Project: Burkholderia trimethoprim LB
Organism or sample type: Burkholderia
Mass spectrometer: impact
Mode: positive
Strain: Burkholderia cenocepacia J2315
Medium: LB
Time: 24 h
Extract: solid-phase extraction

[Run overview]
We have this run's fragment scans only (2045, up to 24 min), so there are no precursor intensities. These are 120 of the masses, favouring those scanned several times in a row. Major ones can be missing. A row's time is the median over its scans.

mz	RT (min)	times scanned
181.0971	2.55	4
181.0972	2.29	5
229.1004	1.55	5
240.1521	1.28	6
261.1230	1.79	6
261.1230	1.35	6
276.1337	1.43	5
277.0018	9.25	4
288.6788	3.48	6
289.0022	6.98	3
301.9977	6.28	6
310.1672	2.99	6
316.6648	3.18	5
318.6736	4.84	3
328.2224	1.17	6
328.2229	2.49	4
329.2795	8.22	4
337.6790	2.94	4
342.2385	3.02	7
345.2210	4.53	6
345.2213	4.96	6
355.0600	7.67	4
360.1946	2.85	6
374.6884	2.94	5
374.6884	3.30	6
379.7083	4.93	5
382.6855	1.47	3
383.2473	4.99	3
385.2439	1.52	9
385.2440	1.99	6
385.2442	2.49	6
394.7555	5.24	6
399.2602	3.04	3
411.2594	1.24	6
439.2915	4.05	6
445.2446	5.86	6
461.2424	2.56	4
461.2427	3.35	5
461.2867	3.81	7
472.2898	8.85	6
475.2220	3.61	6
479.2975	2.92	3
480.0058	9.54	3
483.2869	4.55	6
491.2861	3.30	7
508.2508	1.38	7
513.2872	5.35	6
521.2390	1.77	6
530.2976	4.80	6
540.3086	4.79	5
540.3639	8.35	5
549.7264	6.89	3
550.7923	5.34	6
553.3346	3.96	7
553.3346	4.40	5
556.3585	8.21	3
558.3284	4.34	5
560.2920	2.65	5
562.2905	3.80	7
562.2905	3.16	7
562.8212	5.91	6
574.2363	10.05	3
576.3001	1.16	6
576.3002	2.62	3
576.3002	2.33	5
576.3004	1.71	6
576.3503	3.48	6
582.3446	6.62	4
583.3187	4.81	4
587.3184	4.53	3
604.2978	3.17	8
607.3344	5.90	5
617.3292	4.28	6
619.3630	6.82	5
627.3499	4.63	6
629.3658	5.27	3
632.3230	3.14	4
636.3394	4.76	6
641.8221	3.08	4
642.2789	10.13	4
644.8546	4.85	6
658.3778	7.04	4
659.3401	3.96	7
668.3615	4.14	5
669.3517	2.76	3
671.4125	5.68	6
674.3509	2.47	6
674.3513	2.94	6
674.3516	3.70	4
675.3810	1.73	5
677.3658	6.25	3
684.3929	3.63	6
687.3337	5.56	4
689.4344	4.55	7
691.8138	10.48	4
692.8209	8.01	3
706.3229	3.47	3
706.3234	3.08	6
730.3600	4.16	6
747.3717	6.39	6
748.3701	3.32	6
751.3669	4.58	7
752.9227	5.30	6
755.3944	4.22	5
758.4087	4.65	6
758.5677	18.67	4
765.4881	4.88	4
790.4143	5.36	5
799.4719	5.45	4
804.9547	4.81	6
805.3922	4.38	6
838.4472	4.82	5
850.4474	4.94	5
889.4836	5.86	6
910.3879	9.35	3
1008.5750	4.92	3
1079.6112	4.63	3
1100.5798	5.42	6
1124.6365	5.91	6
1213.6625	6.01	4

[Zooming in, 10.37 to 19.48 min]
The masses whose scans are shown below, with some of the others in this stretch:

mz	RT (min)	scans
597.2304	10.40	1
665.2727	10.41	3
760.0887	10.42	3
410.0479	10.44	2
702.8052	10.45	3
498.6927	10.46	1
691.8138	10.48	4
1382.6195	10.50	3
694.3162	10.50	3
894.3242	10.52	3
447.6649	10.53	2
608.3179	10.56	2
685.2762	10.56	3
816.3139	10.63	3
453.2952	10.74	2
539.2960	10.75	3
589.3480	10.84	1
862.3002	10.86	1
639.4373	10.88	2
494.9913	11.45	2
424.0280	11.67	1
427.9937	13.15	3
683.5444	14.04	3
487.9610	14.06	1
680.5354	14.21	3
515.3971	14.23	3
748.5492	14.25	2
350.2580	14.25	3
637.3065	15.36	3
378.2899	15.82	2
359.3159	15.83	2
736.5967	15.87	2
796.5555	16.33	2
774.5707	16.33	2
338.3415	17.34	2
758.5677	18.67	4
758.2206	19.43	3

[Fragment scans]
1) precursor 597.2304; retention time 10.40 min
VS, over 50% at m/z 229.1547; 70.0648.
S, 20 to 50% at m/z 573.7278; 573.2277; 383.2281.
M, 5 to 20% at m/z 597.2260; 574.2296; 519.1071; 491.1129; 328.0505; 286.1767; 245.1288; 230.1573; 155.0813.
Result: Small ions: 155.0813 C7H11N2O2+, 70.0648 C4H8N+. Commonly read as 70.0648 (proline immonium), though other structures fit.

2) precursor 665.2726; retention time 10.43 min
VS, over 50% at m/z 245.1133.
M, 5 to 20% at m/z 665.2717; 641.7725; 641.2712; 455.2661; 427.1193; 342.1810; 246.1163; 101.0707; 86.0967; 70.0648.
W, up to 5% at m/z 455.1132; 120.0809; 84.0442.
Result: Small ions: 101.0707 C4H9N2O+, 86.0967 C5H12N+, 70.0648 C4H8N+.

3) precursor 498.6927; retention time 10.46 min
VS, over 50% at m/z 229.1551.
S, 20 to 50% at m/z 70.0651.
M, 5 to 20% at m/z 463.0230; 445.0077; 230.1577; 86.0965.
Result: Small ions: 86.0965 C5H12N+, 70.0651 C4H8N+. Commonly read as 70.0651 (proline immonium), though other structures fit.

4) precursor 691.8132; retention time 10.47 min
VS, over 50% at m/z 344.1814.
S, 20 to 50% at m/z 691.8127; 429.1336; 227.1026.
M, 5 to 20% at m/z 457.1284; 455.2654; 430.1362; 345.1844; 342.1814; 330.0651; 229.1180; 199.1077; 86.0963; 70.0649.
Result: Small ions: 86.0963 C5H12N+, 70.0649 C4H8N+.

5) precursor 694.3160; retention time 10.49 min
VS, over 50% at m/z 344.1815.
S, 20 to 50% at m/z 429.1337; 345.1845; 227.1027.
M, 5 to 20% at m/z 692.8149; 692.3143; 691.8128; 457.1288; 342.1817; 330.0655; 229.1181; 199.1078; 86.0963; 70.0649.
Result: Small ions: 86.0963 C5H12N+, 70.0649 C4H8N+.

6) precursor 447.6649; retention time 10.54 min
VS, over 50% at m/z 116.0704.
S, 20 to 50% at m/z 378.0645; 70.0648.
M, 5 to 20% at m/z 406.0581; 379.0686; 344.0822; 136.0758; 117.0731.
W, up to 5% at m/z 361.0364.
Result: Small ions: 136.0758 C8H10NO+, 116.0704 C5H10NO2+, 70.0648 C4H8N+. Commonly read as 136.0758 (tyrosine immonium), 70.0648 (proline immonium), though other structures fit.

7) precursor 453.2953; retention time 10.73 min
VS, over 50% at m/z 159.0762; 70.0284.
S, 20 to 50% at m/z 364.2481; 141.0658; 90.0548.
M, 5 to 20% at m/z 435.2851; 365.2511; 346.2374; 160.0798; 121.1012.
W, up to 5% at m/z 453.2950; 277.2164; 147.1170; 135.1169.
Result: Ion formula C24H41N2O6+; adduct and structure open. Likely class: Carboxylic acids and derivatives.
Peak formulas, by exact mass: 70.0284 C3H4NO+ | 90.0548 C3H8NO2+ | 121.1012 C9H13+ | 135.1169 C10H15+ | 141.0658 C6H9N2O2+ | 159.0762 C6H11N2O3+ | 277.2164 C18H29O2+ | 346.2374 C21H32NO3+ | 364.2481 C21H34NO4+ loss of C3H7NO2 | 435.2851 C24H39N2O5+ loss of H2O | 453.2950 C24H41N2O6+ precursor

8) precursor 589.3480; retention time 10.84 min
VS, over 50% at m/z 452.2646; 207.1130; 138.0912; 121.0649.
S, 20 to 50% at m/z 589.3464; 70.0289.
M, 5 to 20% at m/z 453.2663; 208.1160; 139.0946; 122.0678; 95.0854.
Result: Ranked ion formulas (unconfirmed): C32H49N2O8+, score 0.52. Assuming C32H49N2O8+: peaks explained: 452.2646 C24H38NO7+, 207.1130 C11H15N2O2+, 138.0912 C8H12NO+, 121.0649 C8H9O+, 95.0854 C7H11+, 70.0289 C3H4NO+.

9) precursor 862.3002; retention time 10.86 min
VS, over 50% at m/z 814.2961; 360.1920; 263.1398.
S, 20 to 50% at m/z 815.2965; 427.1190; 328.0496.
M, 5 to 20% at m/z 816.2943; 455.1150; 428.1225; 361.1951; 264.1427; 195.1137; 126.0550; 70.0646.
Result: Mass differences fit CH2O2 to 816.2943, CH4S to 814.2961. Small ions: 126.0550 C6H8NO2+, 70.0646 C4H8N+.

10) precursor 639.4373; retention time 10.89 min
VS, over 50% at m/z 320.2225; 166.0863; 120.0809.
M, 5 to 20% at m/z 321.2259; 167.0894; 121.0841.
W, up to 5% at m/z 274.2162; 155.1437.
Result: Ion formula C38H59N2O6+; adduct and structure open. Likely class: Carboxylic acids and derivatives.
Peak formulas, by exact mass: 120.0809 C8H10N+ | 166.0863 C9H12NO2+ | 320.2225 C19H30NO3+

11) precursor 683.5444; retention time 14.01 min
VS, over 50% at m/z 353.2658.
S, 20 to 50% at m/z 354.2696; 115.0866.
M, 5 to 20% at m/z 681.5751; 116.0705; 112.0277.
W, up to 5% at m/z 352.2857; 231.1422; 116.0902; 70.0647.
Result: Ion formula C38H76NaO8+; adduct and structure open.
Peak formulas, by exact mass: 353.2658 C19H38NaO4+

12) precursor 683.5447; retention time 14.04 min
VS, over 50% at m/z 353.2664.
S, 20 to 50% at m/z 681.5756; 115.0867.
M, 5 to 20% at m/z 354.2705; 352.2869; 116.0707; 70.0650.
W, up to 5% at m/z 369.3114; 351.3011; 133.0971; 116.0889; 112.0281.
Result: Ion formula C38H76NaO8+; adduct and structure open.
Peak formulas, by exact mass: 353.2664 C19H38NaO4+

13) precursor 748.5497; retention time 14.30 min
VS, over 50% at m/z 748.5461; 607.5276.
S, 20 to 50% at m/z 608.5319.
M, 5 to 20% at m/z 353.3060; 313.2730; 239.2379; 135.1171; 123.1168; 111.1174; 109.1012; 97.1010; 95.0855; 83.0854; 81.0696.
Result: Ion formula C40H79NO9P+; adduct and structure open. Likely class: Glycerophospholipids.
Peak formulas, by exact mass: 81.0696 C6H9+ | 83.0854 C6H11+ | 95.0855 C7H11+ | 97.1010 C7H13+ | 109.1012 C8H13+ | 111.1174 C8H15+ | 123.1168 C9H15+ | 135.1171 C10H15+ | 239.2379 C16H31O+ | 313.2730 C19H37O3+ | 353.3060 C22H41O3+ | 607.5276 C38H71O5+ | 748.5461 C40H79NO9P+ precursor

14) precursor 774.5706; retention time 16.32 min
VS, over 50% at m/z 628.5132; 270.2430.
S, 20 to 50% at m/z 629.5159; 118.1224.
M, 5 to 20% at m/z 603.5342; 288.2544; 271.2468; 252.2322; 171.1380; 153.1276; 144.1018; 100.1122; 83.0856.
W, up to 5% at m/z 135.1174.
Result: [M+H]+ of C42H79NO11; a weak lead is Rhizoleucinoside, CCCCCCCC(CC(=O)NC(CO)CC(C)C)OC(=O)CC(CCCCCCC)OC(=O)CC(CCCCCCC)OC1OC(C)C(O)C(O)C1O or something close to it. Likely class: Fatty Acyls.
Peak formulas, by exact mass: 83.0856 C6H11+ | 100.1122 C6H14N+ | 118.1224 C6H16NO+ | 135.1174 C10H15+ | 144.1018 C7H14NO2+ | 153.1276 C10H17O+ | 171.1380 C10H19O2+ | 252.2322 C16H30NO+ | 270.2430 C16H32NO2+ | 288.2544 C16H34NO3+ | 603.5342 C39H71O4+ | 628.5132 C36H70NO7+

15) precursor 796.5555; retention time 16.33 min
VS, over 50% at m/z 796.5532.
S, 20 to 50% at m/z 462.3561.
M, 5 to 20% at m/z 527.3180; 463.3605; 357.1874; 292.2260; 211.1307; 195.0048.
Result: Comes out with scan 14, and together they fit one molecule, C42H79NO11, as [M+H]+ there and [M+Na]+ here. [M+Na]+ of C42H79NO11; a weak lead is Rhizoleucinoside, CCCCCCCC(CC(=O)NC(CO)CC(C)C)OC(=O)CC(CCCCCCC)OC(=O)CC(CCCCCCC)OC1OC(C)C(O)C(O)C1O or something close to it. Likely class: Fatty Acyls.
Peak formulas, by exact mass: 211.1307 C10H20NaO3+ | 292.2260 C18H30NO2+ | 357.1874 C16H30NaO7+ | 527.3180 C26H48NaO9+ | 796.5532 C42H79NNaO11+ precursor

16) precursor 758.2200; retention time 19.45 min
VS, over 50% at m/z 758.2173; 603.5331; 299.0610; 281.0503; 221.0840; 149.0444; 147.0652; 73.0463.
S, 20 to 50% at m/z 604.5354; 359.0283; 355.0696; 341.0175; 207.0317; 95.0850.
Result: Small ions: 149.0444 C5H9O5+, 147.0652 C6H11O4+, 95.0850 C7H11+.

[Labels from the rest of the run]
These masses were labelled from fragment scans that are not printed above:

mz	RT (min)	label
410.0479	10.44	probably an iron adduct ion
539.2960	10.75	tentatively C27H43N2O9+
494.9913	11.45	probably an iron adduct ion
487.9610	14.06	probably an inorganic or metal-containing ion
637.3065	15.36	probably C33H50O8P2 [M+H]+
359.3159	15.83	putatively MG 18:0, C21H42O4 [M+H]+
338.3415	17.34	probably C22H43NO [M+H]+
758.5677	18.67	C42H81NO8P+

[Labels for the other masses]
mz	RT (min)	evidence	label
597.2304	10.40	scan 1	unassigned
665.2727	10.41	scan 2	unassigned
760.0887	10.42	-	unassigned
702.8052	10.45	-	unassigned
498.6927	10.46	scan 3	unassigned
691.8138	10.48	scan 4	unassigned
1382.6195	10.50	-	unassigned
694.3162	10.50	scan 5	unassigned
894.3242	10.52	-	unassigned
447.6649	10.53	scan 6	unassigned
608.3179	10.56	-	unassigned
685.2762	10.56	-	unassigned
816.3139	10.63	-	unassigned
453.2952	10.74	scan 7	C24H41N2O6+
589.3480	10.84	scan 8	unassigned
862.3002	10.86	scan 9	unassigned
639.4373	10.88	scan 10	C38H59N2O6+
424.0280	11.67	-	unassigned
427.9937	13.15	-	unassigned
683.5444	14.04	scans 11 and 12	C38H76NaO8+
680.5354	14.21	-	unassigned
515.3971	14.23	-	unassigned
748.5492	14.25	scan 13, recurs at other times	C40H79NO9P+ (perhaps background, or a peak's tail)
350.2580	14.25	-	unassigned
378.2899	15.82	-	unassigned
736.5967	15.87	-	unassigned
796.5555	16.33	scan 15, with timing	probably [M+Na]+ of the molecule that gives 774.5707 (tentatively Rhizoleucinoside or an isomer)
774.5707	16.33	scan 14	tentatively Rhizoleucinoside or an isomer, C42H79NO11 [M+H]+
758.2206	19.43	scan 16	unassigned

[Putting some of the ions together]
- At 16.33 min, 2 masses probably come from one molecule, tentatively Rhizoleucinoside or an isomer (C42H79NO11): 774.5707 [M+H]+ and 796.5555 [M+Na]+.